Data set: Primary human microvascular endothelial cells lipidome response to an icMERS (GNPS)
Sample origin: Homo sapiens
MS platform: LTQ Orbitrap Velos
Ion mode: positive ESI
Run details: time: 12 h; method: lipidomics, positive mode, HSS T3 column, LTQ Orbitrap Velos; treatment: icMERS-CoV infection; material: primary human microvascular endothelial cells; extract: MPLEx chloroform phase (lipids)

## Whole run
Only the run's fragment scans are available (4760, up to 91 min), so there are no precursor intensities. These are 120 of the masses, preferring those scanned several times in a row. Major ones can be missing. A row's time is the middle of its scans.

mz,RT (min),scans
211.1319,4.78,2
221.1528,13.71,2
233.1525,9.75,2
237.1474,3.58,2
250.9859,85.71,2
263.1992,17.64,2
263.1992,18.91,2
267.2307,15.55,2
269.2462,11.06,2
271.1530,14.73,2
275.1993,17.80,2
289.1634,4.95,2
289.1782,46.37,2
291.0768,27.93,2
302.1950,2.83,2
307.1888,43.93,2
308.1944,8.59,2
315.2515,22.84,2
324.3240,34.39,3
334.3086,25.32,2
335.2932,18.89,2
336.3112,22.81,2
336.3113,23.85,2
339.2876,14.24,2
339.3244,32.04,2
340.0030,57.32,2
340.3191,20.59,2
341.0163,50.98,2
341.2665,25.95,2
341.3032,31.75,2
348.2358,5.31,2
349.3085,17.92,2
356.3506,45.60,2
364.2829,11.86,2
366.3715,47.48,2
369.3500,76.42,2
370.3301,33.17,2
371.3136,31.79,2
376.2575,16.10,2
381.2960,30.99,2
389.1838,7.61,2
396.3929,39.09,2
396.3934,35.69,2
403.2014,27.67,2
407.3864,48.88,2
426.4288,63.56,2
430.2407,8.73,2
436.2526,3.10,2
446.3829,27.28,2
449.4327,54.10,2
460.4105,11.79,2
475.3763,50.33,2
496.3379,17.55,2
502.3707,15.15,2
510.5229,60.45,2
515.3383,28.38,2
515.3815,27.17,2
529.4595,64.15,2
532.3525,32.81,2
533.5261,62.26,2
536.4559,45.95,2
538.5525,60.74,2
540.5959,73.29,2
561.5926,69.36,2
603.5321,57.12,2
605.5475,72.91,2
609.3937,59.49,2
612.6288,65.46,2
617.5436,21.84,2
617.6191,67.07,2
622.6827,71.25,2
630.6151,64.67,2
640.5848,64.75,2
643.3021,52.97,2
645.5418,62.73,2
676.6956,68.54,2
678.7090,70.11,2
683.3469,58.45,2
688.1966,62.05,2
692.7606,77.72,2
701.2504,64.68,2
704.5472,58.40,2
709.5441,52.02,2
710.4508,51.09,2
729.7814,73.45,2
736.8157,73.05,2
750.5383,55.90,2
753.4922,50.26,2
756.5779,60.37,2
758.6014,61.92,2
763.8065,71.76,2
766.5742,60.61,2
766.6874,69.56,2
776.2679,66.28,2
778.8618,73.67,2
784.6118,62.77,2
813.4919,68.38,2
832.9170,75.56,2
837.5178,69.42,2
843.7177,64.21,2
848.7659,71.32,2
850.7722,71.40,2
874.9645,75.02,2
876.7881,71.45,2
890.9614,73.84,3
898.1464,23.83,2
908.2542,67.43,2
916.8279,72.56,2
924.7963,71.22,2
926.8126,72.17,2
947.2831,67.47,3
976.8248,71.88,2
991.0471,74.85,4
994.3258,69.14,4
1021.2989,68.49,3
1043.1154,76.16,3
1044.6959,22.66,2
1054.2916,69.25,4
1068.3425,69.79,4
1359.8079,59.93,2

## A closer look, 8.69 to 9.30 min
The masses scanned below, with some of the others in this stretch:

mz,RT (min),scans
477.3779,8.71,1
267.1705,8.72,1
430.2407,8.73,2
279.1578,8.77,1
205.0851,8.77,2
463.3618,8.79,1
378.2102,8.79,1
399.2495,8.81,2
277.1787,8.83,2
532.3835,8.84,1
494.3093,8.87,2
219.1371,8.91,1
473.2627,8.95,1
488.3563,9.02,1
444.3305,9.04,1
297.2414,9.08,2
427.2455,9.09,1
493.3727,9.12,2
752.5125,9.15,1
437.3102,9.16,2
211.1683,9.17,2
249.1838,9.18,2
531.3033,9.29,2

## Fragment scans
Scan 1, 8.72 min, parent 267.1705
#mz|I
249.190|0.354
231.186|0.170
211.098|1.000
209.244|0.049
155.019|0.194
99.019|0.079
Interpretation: The ion is C12H28O4P+. A better scan would help confirm this. Much of the strong signal is not assigned to this ion.

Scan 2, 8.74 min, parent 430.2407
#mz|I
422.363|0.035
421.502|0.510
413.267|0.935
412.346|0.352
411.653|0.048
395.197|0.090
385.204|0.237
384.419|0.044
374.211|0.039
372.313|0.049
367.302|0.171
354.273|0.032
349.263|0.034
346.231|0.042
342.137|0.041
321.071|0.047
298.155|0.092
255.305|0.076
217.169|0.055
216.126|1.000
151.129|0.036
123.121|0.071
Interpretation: The ion is C21H36NO8+. A better scan would help confirm this. Much of the strong signal is not assigned to this ion.

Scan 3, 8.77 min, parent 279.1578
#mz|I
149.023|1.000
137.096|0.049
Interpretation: C16H23O4+; most likely C16H22O4 as [M+H]+. No structure assigned. Likely class: Benzene and substituted derivatives.
Peak assignments:
- 137.096: C9H13O+
- 149.023: C8H5O3+

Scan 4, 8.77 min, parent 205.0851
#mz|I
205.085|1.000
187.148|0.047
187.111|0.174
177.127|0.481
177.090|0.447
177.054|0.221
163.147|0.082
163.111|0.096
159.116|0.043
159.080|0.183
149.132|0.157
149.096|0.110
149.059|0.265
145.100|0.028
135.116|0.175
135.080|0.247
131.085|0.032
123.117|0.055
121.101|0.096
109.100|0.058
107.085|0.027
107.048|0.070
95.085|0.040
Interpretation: Tentative composition C12H13O3+.
Peak assignments:
- 107.048: C7H7O+
- 107.085: C8H11+
- 121.101: C9H13+
- 131.085: C10H11+
- 135.080: C9H11O+
- 149.059: C9H9O2+
- 149.096: C10H13O+
- 159.080: C11H11O+
- 177.054: C10H9O3+
- 177.090: C11H13O2+
- 205.085: C12H13O3+ precursor

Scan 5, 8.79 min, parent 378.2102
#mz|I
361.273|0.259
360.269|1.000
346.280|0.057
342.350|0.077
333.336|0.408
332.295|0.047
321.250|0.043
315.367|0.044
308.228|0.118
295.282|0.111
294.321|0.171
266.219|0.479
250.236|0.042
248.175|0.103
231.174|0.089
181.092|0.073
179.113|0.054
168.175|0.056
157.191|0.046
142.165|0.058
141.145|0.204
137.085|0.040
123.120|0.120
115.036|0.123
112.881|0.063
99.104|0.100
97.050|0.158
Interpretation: Fragments with one fitting formula: 168.175 C11H22N+, 97.050 C3H5N4+.

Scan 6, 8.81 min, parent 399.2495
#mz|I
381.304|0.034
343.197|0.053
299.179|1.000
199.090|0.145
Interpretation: The ion is C18H40O7P+. A better scan would help confirm this.

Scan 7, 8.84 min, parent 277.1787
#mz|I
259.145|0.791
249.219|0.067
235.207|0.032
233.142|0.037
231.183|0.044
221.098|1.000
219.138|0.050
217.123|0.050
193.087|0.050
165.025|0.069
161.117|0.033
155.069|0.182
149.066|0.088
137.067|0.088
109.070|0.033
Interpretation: The ion is C17H25O3+. Another ion of the same compound would help confirm this. Much of the strong signal is not assigned to this ion.

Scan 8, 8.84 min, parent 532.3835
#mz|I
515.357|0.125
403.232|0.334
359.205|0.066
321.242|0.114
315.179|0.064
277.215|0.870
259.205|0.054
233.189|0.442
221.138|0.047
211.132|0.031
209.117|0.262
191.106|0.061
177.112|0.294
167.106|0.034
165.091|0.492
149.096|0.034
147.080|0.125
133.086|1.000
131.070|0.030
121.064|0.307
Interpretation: Likely CC(C)(C)CC(C)(C)c1ccc(OCCOCCOCCOCCOCCOCCOCCO)cc1 (C28H50O8, [M+NH4]+). Likely class: Benzene and substituted derivatives.
Ranked candidates for C28H50O8 [M+NH4]+:
- CC(C)(C)CC(C)(C)c1ccc(OCCOCCOCCOCCOCCOCCOCCO)cc1 0.74
- something else 0.26
Peak assignments:
- 121.064: C8H9O+
- 147.080: C10H11O+
- 165.091: C10H13O2+
- 191.106: C12H15O2+
- 209.117: C12H17O3+
- 233.189: C16H25O+
- 259.205: C18H27O+
- 277.215: C18H29O2+
- 315.179: C16H27O6+
- 359.205: C18H31O7+
- 403.232: C20H35O8+
- 515.357: C28H51O8+

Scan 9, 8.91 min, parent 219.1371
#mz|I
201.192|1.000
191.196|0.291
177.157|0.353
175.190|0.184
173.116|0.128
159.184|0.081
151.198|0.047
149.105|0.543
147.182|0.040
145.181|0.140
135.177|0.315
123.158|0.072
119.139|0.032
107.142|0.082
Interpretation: Tentative composition C14H19O2+. A better scan would help confirm this. Much of the strong signal is not assigned to this ion.

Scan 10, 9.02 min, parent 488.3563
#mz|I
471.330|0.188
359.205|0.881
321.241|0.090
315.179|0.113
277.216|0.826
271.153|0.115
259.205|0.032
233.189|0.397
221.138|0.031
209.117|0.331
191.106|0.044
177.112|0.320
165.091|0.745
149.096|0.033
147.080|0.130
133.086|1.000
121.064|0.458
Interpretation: Likely CC(C)(C)CC(C)(C)c1ccc(OCCOCCOCCOCCOCCOCCO)cc1 (C26H46O7, [M+NH4]+).
Ranked candidates for C26H46O7 [M+NH4]+:
- CC(C)(C)CC(C)(C)c1ccc(OCCOCCOCCOCCOCCOCCO)cc1 0.73
- something else 0.27
Peak assignments:
- 121.064: C8H9O+
- 147.080: C10H11O+
- 165.091: C10H13O2+
- 191.106: C12H15O2+
- 209.117: C12H17O3+
- 233.189: C16H25O+
- 271.153: C14H23O5+
- 315.179: C16H27O6+
- 359.205: C18H31O7+
- 471.330: C26H47O7+

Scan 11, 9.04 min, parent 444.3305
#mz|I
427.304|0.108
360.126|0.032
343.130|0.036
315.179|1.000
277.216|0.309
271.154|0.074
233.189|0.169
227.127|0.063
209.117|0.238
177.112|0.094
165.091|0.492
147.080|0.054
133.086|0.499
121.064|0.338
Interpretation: Likely CC(C)(C)CC(C)(C)c1ccc(OCCOCCOCCOCCOCCO)cc1 (C24H42O6, [M+NH4]+). Likely class: Benzene and substituted derivatives.
Ranked candidates for C24H42O6 [M+NH4]+:
- CC(C)(C)CC(C)(C)c1ccc(OCCOCCOCCOCCOCCO)cc1 0.71
- CCCCCC(C)(C)c1ccc(OCCOCCOCCOCCOCCO)cc1 0.04
- something else 0.25
Peak assignments:
- 121.064: C8H9O+
- 147.080: C10H11O+
- 165.091: C10H13O2+
- 209.117: C12H17O3+
- 227.127: C12H19O4+
- 233.189: C16H25O+
- 271.154: C14H23O5+
- 315.179: C16H27O6+
- 427.304: C24H43O6+

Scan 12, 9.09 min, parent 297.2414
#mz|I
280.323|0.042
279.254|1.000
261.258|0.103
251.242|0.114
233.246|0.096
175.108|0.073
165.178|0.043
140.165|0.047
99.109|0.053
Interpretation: The ion is C18H33O3+. A better scan would help confirm this. Much of the strong signal is not assigned to this ion.

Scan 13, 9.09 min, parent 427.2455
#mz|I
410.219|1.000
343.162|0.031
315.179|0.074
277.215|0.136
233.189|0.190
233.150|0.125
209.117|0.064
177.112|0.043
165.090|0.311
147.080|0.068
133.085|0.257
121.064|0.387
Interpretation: Neutral losses: NH3 to 410.219.

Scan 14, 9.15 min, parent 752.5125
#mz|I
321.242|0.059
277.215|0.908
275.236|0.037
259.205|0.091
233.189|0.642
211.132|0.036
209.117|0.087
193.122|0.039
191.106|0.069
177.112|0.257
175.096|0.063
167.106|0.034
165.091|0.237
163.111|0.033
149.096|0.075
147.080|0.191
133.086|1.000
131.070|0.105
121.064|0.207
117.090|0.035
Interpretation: Tentatively CC(C)(C)CC(C)(C)c1ccc(OCCOCCOCCOCCOCCOCCOCCOCCOCCOCCOCCOCCO)cc1 or a related isomer (C38H70O13, [M+NH4]+).
Ranked candidates for C38H70O13 [M+NH4]+:
- CC(C)(C)CC(C)(C)c1ccc(OCCOCCOCCOCCOCCOCCOCCOCCOCCOCCOCCOCCO)cc1 0.25
- CCCCCCCCc1ccc(OCCOCCOCCOCCOCCOCCOCCOCCOCCOCCOCCOCCO)cc1 0.17
- something else 0.58
Peak assignments:
- 121.064: C8H9O+
- 131.070: C6H11O3+
- 133.086: C6H13O3+
- 147.080: C10H11O+
- 149.096: C10H13O+
- 165.091: C10H13O2+
- 175.096: C8H15O4+
- 177.112: C8H17O4+
- 191.106: C12H15O2+
- 209.117: C12H17O3+
- 233.189: C16H25O+
- 259.205: C18H27O+
- 277.215: C18H29O2+
- 321.242: C20H33O3+

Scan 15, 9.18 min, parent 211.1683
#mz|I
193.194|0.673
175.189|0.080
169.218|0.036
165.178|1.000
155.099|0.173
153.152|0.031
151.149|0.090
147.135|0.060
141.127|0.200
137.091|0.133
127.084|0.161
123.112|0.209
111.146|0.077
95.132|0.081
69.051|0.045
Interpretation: The ion is C13H23O2+. A better scan would help confirm this. Much of the strong signal is not assigned to this ion.

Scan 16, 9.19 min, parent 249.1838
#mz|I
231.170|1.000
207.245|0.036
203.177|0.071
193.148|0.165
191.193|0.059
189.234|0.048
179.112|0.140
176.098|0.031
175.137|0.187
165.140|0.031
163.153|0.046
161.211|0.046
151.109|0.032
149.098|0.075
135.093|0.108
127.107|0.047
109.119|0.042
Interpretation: Tentative composition C16H25O2+. A better scan would help confirm this.

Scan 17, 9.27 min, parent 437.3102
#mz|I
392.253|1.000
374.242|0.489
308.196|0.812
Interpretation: Tentative composition C23H41N4O4+.
Peak assignments:
- 308.196: C16H26N3O3+
- 374.242: C21H32N3O3+
- 392.253: C21H34N3O4+

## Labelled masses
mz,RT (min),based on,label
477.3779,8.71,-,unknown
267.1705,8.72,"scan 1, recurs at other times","probably C12H28O4P+ (the spectrum may be mixed) (perhaps background, or a peak's tail)"
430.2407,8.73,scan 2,probably C21H36NO8+ (the spectrum may be mixed)
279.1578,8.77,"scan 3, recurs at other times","probably C16H22O4 [M+H]+ (perhaps background, or a peak's tail)"
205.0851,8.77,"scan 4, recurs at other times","tentatively C12H13O3+ (perhaps background, or a peak's tail)"
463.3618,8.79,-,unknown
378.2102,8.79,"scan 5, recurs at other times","unknown (perhaps background, or a peak's tail)"
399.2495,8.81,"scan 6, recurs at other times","probably C18H40O7P+ (perhaps background, or a peak's tail)"
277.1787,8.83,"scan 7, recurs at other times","probably C17H25O3+ (the spectrum may be mixed) (perhaps background, or a peak's tail)"
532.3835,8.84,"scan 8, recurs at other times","likely CC(C)(C)CC(C)(C)c1ccc(OCCOCCOCCOCCOCCOCCOCCO)cc1, C28H50O8 [M+NH4]+, usually a lab contaminant (perhaps background, or a peak's tail)"
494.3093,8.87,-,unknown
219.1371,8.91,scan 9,tentatively C14H19O2+ (the spectrum may be mixed)
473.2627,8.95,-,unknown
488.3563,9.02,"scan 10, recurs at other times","likely CC(C)(C)CC(C)(C)c1ccc(OCCOCCOCCOCCOCCOCCO)cc1, C26H46O7 [M+NH4]+, usually a lab contaminant (perhaps background, or a peak's tail)"
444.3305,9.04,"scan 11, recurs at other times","likely CC(C)(C)CC(C)(C)c1ccc(OCCOCCOCCOCCOCCO)cc1, C24H42O6 [M+NH4]+, usually a lab contaminant (perhaps background, or a peak's tail)"
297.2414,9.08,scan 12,probably C18H33O3+ (the spectrum may be mixed)
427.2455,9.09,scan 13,unknown
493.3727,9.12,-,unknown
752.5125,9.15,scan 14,"tentatively CC(C)(C)CC(C)(C)c1ccc(OCCOCCOCCOCCOCCOCCOCCOCCOCCOCCOCCOCCO)cc1 or an isomer, C38H70O13 [M+NH4]+, usually a lab contaminant"
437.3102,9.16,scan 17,tentatively C23H41N4O4+
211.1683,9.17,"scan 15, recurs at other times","probably C13H23O2+ (the spectrum may be mixed) (perhaps background, or a peak's tail)"
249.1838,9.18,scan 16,tentatively C16H25O2+
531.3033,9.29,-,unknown